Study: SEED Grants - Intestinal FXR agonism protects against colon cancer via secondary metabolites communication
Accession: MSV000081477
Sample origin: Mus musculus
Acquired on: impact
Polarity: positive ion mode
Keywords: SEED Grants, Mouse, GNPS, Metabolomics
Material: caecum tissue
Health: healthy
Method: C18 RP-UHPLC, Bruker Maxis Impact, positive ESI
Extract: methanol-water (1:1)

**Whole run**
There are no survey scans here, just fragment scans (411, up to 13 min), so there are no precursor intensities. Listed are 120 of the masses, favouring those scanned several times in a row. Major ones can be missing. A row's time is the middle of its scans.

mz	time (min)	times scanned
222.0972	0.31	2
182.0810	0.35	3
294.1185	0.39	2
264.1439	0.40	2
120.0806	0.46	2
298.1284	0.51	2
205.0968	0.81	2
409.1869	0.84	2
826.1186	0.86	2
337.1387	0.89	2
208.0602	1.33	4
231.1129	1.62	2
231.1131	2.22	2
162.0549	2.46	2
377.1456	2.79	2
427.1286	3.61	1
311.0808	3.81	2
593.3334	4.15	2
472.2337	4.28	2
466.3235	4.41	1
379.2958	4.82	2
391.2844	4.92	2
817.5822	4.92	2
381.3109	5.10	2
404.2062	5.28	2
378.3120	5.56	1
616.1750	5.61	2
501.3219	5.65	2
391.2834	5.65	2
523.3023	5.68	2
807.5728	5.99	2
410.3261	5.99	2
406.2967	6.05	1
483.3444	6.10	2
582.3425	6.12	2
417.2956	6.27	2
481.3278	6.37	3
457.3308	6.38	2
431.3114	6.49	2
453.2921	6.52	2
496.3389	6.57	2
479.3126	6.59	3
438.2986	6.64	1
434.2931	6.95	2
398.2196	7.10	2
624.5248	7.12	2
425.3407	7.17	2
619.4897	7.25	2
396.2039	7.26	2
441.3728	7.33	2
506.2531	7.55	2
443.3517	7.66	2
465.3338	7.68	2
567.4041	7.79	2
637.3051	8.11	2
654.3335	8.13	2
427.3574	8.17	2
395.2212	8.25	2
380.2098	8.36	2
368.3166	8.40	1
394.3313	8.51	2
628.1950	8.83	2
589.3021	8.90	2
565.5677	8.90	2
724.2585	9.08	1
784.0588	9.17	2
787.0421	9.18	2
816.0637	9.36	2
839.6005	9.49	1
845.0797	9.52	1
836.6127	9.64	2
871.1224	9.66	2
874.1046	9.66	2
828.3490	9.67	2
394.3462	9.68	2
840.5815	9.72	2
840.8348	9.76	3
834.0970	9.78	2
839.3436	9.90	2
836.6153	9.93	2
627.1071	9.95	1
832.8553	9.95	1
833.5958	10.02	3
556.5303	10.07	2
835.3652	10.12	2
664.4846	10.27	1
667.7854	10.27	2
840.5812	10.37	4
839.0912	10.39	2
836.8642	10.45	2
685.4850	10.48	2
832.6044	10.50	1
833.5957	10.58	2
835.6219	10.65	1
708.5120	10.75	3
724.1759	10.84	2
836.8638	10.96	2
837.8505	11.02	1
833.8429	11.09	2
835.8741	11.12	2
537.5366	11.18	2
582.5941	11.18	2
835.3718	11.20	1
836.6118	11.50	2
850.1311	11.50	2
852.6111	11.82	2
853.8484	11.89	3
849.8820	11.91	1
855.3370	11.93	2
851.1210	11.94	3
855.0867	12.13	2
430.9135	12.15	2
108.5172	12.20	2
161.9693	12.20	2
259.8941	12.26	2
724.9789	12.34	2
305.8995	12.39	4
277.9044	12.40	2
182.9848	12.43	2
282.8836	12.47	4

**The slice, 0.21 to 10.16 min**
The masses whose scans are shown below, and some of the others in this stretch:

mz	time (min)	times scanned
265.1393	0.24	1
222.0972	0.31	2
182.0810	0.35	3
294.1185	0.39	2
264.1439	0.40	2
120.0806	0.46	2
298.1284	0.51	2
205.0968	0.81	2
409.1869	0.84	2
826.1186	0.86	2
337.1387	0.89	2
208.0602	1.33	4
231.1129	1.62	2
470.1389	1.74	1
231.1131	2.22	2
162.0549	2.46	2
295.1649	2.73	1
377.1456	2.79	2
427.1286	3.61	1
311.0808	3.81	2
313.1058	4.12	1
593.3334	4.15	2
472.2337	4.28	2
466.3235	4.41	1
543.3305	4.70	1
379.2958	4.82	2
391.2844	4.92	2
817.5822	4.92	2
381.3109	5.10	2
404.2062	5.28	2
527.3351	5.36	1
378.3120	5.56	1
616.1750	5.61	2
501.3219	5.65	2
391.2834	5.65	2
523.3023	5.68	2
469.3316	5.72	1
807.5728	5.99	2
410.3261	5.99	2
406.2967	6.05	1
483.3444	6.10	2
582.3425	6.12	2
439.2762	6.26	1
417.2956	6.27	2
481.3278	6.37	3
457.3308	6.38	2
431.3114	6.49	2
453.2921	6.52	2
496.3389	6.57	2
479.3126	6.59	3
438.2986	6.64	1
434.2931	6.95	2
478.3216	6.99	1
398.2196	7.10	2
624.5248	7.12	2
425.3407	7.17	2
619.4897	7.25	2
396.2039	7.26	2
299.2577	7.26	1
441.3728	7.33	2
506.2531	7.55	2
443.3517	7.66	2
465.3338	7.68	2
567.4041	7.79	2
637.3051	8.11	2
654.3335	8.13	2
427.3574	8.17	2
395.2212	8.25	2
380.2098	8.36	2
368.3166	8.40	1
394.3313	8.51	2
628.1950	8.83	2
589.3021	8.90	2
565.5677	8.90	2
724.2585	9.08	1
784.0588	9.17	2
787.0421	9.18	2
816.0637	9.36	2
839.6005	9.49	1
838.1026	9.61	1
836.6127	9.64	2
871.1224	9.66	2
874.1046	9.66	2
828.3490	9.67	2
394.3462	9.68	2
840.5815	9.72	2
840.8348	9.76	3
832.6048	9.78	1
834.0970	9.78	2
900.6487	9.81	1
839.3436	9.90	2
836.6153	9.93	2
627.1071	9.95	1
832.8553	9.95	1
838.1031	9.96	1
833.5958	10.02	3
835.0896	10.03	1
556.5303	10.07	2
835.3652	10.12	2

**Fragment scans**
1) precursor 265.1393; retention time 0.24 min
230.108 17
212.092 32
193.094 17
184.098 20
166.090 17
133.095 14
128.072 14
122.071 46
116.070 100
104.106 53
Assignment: Tentative composition C10H21N2O6+. A better scan would help confirm this. Confidence 0.78.
Peak assignments:
  m/z 104.106 C5H14NO+ (C5H7NO5 lost)
  m/z 116.070 C5H10NO2+ (C5H11NO4 lost)
  m/z 122.071 C8H10O+•

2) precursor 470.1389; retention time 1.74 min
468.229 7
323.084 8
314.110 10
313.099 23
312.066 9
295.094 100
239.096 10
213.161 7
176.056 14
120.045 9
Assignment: Tentative composition C20H20N7O7+. A better scan would help confirm this. Confidence 0.88.
Peak assignments:
  m/z 120.045 C7H6NO+
  m/z 176.056 C7H6N5O+

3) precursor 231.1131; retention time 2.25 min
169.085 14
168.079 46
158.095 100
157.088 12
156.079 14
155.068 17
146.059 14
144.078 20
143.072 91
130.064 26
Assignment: [M+H]+ of C13H14N2O2; probably Tetrahydroharman-3-carboxylic acid, CC1NC(C(=O)O)Cc2c1[nH]c1ccccc21 or a near isomer. Confidence 0.85. Likely class: Harmala alkaloids.
Peak assignments:
  m/z 130.064 C9H8N+ (C4H7NO2 lost)
  m/z 143.072 C10H9N+•
  m/z 146.059 C9H8NO+ (C4H7NO lost)
  m/z 156.079 C11H10N+ (C2H5NO2 lost)
  m/z 157.088 C11H11N+•
  m/z 158.095 C11H12N+ (C2H3NO2 lost)
  m/z 168.079 C12H10N+ (CH5NO2 lost)
Chance of each structure for C13H14N2O2 [M+H]+:
  Tetrahydroharman-3-carboxylic acid, CC1NC(C(=O)O)Cc2c1[nH]c1ccccc21 (0.42)
  not listed (0.58)

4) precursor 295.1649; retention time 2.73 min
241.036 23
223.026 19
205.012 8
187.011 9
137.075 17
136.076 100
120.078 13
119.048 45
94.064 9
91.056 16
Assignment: Tentatively H-Leu-Tyr-OH, CC(C)CC(N)C(=O)NC(Cc1ccc(O)cc1)C(=O)O or a related isomer (C15H22N2O4, [M+H]+). Confidence 0.56.
Peak assignments:
  m/z 119.048 C8H7O+ (C7H16N2O3 lost)
  m/z 136.076 C8H10NO+ (C7H13NO3 lost)

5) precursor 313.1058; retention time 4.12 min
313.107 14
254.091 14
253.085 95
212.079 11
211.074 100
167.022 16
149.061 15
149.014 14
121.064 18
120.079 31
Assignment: Tentative composition C18H17O5+. A better scan would help confirm this. Confidence 0.75.
Peak assignments:
  m/z 121.064 C8H9O+ (C10H8O4 lost)
  m/z 211.074 C14H11O2+ (C4H6O3 lost)
  m/z 253.085 C16H13O3+ (C2H4O2 lost)
  m/z 313.107 precursor

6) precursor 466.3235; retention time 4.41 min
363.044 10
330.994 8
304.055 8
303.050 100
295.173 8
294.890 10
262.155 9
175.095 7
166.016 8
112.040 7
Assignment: By mass alone: 112.040 C5H6NO2+. No formula scored well. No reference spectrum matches.

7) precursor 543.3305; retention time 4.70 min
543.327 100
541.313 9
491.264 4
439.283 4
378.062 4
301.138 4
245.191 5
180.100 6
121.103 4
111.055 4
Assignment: Tentative composition C30H48NaO7+. A better scan would help confirm this.

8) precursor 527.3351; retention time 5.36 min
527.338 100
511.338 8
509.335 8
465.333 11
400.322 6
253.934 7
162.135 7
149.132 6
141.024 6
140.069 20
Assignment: By mass alone: 149.132 C11H17+. No formula scored well. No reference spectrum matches.

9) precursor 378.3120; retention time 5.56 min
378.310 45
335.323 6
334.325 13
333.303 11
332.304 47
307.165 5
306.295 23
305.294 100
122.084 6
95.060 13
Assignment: By mass alone: 95.060 C5H7N2+. Candidate ion formulas, none certain: C22H40N3O2+, score 0.12. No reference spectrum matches.

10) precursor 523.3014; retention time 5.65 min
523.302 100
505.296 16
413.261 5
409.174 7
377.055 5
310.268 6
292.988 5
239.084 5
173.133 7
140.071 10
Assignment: Tentative composition C30H44NaO6+. A better scan would help confirm this.

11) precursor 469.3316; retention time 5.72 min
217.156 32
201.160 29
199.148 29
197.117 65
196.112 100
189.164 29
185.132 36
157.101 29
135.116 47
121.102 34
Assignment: The ion is C30H45O4+.

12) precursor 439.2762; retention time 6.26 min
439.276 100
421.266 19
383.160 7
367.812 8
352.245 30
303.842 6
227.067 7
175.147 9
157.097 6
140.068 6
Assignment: Tentative composition C21H40N2NaO6+. A better scan would help confirm this.

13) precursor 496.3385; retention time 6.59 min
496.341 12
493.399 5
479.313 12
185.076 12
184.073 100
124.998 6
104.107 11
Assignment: [M+H]+ of LPC 16:0, C24H50NO7P (rule-based lipid annotation).
Peak assignments:
  m/z 104.107 C5H14NO+
  m/z 184.073 C5H15NO4P+
  m/z 479.313 C24H48O7P+ (NH3 lost)
  m/z 496.341 precursor

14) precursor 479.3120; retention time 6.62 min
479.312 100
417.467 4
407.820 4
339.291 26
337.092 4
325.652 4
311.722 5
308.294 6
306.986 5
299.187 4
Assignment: Appears at about the same time as scan 13, and together they fit one molecule, C24H50NO7P, as [M+H]+ there and [M+H-NH3]+ here. Going by this scan only: The ion is C29H44NaO4+. This ion alone may not settle the call.

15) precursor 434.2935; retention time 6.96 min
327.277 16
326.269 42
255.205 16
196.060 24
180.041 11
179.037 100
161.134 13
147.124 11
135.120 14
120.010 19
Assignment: Tentative composition C22H44NO5S+. Confidence 0.85. Likely class: Carboxylic acids and derivatives.
Peak assignments:
  m/z 179.037 C6H11O4S+
  m/z 326.269 C19H36NO3+ (C3H8O2S lost)
Chance of each structure for C22H43NO5S [M+H]+:
  CCCCCCCCCCCCCCCC(=O)NC(CSCC(O)CO)C(=O)O (0.21)
  CCCCCCCCCCCCCCCC(=O)NC(CSC(C)C(O)O)C(=O)O (0.05)
  not listed (0.74)

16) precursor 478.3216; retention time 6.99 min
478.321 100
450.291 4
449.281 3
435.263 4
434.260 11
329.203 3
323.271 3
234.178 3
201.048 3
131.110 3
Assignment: Tentative composition C33H40N3+.

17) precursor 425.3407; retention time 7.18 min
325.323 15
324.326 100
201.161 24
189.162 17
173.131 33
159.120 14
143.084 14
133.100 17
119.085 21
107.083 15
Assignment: The ion is C29H45O2+. Some main peaks are unassigned, so the spectrum may be mixed.

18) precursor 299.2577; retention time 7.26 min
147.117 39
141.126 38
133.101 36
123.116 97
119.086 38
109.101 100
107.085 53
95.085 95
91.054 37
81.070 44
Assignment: [M+H]+ of C18H34O3; best candidate, uncertain: 10-Oxooctadecanoic acid, CCCCCCCCC(=O)CCCCCCCCC(=O)O. Confidence 0.62. Likely class: Fatty Acyls.
Peak assignments:
  m/z 81.070 C6H9+
  m/z 91.054 C7H7+
  m/z 95.085 C7H11+
  m/z 107.085 C8H11+
  m/z 109.101 C8H13+ (C10H22O3 lost)
  m/z 123.116 C9H15+ (C9H20O3 lost)
  m/z 133.101 C10H13+
  m/z 147.117 C11H15+
Chance of each structure for C18H34O3 [M+H]+:
  10-Oxooctadecanoic acid, CCCCCCCCC(=O)CCCCCCCCC(=O)O (0.62)
  not listed (0.38)

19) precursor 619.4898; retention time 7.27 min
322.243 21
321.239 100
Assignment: Appears at about the same time as scan 18, and the two masses fit one molecule, C18H34O3, as [M+H]+ there and [2M+Na]+ here. That would make the ion C36H68NaO6+.
Peak assignments:
  m/z 321.239 C18H34NaO3+

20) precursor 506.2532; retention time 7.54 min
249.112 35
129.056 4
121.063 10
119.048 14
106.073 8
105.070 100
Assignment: Tentatively Cc1ccc(C2OCC(C3OC(c4ccc(C)cc4)OC4COC(c5ccc(C)cc5)OC43)O2)cc1 or a related isomer (C30H32O6, [M+NH4]+). Confidence 0.51.
Peak assignments:
  m/z 105.070 C8H9+
  m/z 249.112 C14H17O4+
Chance of each structure for C30H32O6 [M+NH4]+:
  Cc1ccc(C2OCC(C3OC(c4ccc(C)cc4)OC4COC(c5ccc(C)cc5)OC43)O2)cc1 (0.19)
  not listed (0.81)

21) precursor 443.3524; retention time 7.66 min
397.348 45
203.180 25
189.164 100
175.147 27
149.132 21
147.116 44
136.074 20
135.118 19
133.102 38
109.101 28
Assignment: The ion is C29H47O3+. A better scan would help confirm this. Confidence 0.97.
Peak assignments:
  m/z 109.101 C8H13+
  m/z 133.102 C10H13+
  m/z 147.116 C11H15+
  m/z 149.132 C11H17+
  m/z 175.147 C13H19+
  m/z 189.164 C14H21+

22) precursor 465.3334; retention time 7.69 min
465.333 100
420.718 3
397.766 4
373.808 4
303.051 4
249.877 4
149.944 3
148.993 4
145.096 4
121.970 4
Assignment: Tentative composition C29H46NaO3+. A better scan would help confirm this.

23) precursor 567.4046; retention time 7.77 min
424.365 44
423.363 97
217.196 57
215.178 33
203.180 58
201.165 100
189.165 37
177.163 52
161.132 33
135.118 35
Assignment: Tentative composition C36H55O5+. A better scan would help confirm this.

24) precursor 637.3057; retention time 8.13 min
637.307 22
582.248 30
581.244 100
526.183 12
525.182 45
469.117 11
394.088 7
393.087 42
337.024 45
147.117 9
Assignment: Tentative composition C33H51O8P2+. Confidence 0.58.
Peak assignments:
  m/z 147.117 C11H15+
  m/z 469.117 C21H27O8P2+ (C12H24 lost)
  m/z 581.244 C29H43O8P2+ (C4H8 lost)
  m/z 637.307 precursor
Chance of each structure for C33H50O8P2 [M+H]+:
  CC(C)(C)c1ccc(OP2(=O)OCC3(CO2)COP(=O)(Oc2ccc(C(C)(C)C)cc2C(C)(C)C)OC3)c(C(C)(C)C)c1 (0.47)
  not listed (0.53)

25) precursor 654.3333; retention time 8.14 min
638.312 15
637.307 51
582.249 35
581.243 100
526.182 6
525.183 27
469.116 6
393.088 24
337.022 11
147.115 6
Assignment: Neutral losses: NH3 to 637.307. No formula scored well. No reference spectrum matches.

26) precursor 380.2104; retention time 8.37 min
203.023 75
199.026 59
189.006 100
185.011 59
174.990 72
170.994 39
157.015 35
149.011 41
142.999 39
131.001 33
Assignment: Reads as metal adduct ion. Confidence 0.60.

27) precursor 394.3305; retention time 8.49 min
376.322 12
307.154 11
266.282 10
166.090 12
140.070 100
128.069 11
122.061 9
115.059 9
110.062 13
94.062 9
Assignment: By mass alone: 140.070 C7H10NO2+. Candidate ion formulas, none certain: C24H44NO3+, score 0.29. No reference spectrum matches.

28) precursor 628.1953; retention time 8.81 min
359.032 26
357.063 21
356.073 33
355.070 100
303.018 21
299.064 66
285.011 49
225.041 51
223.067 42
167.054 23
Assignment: Reads as siloxane background ion. Confidence 0.95.

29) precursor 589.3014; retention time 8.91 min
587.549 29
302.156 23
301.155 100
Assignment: C33H41N4O6+; most likely C33H40N4O6 as [M+H]+. No structure assigned. A better scan would help confirm this. Confidence 0.72.
Peak assignments:
  m/z 301.155 C17H21N2O3+
Chance of each structure for C33H40N4O6 [M+H]+:
  CCC1=C(C)C(=Cc2[nH]c(Cc3[nH]c(C=C4NC(=O)C(CC)=C4C)c(C)c3CCC(=O)O)c(CCC(=O)O)c2C)NC1=O (0.18)
  CCC1=C(C)C(=Cc2[nH]c(Cc3[nH]c(C=C4NC(=O)C(C)=C4CC)c(C)c3CCC(=O)O)c(CCC(=O)O)c2C)NC1=O (0.14)
  CCC1=C(C)C(=O)N=C1Cc1[nH]c(Cc2[nH]c(CC3=NC(=O)C(C)=C3CC)c(C)c2CCC(=O)O)c(CCC(=O)O)c1C (0.05)
  CCC1=C(C)C(=O)NC1=Cc1[nH]c(Cc2[nH]c(CC3=NC(=O)C(C)=C3CC)c(CCC(=O)O)c2C)c(C)c1CCC(=O)O (0.03)
  not listed (0.60)

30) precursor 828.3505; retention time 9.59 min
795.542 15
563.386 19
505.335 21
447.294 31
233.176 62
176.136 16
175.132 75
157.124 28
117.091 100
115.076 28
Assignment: By mass alone: 117.091 C6H13O2+, 115.076 C6H11O2+. No formula scored well. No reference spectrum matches.

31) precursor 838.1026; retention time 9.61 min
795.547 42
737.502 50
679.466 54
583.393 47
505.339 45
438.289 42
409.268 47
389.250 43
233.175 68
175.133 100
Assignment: No formula scored well. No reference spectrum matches.

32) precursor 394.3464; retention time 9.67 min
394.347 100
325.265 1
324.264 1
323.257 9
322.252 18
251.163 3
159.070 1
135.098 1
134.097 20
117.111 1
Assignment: The ion is C28H44N+. A better scan would help confirm this.

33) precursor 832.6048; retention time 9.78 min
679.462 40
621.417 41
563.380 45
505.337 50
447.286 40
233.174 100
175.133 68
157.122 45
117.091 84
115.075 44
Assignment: By mass alone: 157.122 C9H17O2+, 115.075 C6H11O2+. No formula scored well. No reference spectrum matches.

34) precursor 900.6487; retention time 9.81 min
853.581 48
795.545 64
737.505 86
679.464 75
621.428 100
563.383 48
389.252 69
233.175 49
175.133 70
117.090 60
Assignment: No formula scored well. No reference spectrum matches.

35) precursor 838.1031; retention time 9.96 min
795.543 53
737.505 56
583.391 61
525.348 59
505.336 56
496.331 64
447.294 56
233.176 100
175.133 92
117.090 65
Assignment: No formula scored well. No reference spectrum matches.

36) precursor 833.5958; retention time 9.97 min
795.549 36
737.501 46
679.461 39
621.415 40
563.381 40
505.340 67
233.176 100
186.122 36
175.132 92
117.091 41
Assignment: By mass alone: 117.091 C6H13O2+. No formula scored well. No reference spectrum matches.

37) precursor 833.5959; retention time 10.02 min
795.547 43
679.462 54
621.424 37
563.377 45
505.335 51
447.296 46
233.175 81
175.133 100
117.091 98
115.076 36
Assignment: By mass alone: 117.091 C6H13O2+, 115.076 C6H11O2+. No formula scored well. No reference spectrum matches.

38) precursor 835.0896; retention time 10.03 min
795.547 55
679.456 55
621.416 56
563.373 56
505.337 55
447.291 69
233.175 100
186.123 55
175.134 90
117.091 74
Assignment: By mass alone: 117.091 C6H13O2+. No formula scored well. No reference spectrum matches.

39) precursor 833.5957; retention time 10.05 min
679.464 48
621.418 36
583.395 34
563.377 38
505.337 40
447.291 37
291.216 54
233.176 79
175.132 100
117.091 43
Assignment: By mass alone: 117.091 C6H13O2+. No formula scored well. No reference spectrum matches.

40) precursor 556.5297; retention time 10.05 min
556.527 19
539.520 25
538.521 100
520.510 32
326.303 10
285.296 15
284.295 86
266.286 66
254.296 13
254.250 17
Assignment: The ion is C34H70NO4+. A better scan would help confirm this.

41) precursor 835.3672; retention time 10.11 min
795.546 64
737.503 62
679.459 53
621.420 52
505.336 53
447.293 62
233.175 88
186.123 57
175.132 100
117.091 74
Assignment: By mass alone: 117.091 C6H13O2+. No formula scored well. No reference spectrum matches.

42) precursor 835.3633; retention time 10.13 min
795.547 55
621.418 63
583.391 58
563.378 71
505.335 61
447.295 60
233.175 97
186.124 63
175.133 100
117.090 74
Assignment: No formula scored well. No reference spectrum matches.

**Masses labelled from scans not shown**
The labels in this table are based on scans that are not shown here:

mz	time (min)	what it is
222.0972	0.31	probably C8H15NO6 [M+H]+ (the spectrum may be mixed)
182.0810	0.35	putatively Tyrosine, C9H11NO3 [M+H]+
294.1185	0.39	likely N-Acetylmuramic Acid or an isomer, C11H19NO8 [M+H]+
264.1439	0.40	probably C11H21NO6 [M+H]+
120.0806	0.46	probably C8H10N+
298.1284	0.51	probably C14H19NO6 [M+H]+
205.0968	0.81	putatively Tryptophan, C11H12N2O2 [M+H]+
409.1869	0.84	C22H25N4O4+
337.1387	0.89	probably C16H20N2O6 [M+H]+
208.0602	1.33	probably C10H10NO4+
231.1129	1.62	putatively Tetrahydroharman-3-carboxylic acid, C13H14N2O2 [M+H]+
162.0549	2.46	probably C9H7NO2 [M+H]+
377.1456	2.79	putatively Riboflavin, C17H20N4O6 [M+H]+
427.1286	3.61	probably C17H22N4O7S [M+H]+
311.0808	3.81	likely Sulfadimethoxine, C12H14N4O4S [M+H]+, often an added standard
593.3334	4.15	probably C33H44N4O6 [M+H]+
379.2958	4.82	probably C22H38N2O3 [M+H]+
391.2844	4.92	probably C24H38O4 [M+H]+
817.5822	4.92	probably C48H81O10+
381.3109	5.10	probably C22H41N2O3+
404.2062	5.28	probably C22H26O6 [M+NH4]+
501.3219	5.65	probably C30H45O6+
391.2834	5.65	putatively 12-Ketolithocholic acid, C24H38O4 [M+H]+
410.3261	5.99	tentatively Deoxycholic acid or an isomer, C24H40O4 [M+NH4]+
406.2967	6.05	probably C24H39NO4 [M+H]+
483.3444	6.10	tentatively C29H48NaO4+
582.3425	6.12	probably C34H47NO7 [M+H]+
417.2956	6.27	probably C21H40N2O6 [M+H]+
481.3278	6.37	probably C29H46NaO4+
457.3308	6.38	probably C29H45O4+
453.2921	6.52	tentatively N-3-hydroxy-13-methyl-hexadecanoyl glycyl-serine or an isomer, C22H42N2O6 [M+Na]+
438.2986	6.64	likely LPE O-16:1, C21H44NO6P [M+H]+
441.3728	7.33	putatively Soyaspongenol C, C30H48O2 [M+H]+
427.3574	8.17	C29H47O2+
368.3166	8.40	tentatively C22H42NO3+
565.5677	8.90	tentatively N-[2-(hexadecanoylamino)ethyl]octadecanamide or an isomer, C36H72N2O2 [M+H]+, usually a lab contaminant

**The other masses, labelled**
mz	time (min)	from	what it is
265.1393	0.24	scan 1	tentatively C10H21N2O6+
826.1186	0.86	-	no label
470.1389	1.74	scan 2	tentatively C20H20N7O7+
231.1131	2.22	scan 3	likely Tetrahydroharman-3-carboxylic acid or an isomer, C13H14N2O2 [M+H]+
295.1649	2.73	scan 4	tentatively H-Leu-Tyr-OH or an isomer, C15H22N2O4 [M+H]+
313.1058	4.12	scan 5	tentatively C18H17O5+
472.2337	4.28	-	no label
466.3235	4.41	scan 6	no label
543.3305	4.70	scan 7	tentatively C30H48NaO7+
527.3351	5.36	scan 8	no label
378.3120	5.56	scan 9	no label
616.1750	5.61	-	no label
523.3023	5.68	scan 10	tentatively C30H44NaO6+
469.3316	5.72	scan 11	probably C30H45O4+
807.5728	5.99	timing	probably [2M+Na]+ of the molecule that gives 410.3261 (tentatively Deoxycholic acid or an isomer)
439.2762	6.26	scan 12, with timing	probably [M+Na]+ of the molecule that gives 417.2956 (C21H40N2O6)
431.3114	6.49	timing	probably [M+H]+ of the molecule that gives 453.2921 (C22H42N2O6)
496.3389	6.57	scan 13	LPC 16:0, C24H50NO7P [M+H]+
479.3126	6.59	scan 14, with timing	probably C29H44NaO4+, though it may just be [M+H-NH3]+ of the molecule that gives 496.3389 (LPC 16:0)
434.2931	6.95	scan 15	tentatively C22H44NO5S+
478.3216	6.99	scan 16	tentatively C33H40N3+
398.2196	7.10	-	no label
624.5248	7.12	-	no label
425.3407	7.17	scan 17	probably C29H45O2+ (the spectrum may be mixed)
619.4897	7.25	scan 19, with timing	probably [2M+Na]+ of the molecule that gives 299.2577 (tentatively 10-Oxooctadecanoic acid)
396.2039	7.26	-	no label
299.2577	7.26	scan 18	tentatively 10-Oxooctadecanoic acid, C18H34O3 [M+H]+
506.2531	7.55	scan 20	tentatively Cc1ccc(C2OCC(C3OC(c4ccc(C)cc4)OC4COC(c5ccc(C)cc5)OC43)O2)cc1 or an isomer, C30H32O6 [M+NH4]+, usually a lab contaminant
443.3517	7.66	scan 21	probably C29H47O3+
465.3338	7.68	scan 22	tentatively C29H46NaO3+
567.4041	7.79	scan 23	tentatively C36H55O5+
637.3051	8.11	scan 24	tentatively C33H51O8P2+
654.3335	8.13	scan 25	no label
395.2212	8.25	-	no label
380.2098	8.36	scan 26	probably a metal adduct ion
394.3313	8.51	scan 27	no label
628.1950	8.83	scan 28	probably a siloxane background ion
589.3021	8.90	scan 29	probably C33H40N4O6 [M+H]+
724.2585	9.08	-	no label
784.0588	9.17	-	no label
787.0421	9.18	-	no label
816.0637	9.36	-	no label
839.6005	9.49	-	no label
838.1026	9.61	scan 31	no label
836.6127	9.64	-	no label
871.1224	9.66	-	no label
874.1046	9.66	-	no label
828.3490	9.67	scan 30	no label
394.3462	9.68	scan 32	probably C28H44N+
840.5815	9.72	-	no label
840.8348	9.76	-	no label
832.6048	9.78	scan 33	no label
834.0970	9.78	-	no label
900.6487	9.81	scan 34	no label
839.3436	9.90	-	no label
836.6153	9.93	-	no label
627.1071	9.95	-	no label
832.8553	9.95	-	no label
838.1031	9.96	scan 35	no label
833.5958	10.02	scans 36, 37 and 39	no label
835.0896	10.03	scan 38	no label
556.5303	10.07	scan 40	probably C34H70NO4+
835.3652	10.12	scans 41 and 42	no label

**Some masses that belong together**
- At 5.99 min, 2 masses probably come from one molecule, tentatively Deoxycholic acid or an isomer (C24H40O4): 410.3261 [M+NH4]+ and 807.5728 [2M+Na]+.
- At 6.27 min, 2 masses probably come from one molecule, C21H40N2O6: 417.2956 [M+H]+ and 439.2762 [M+Na]+.
- At 6.52 min, 2 masses probably come from one molecule, tentatively N-3-hydroxy-13-methyl-hexadecanoyl glycyl-serine or an isomer (C22H42N2O6): 453.2921 [M+Na]+ and 431.3114 [M+H]+.
- At 7.26 min, 2 masses probably come from one molecule, tentatively 10-Oxooctadecanoic acid (C18H34O3): 299.2577 [M+H]+ and 619.4897 [2M+Na]+.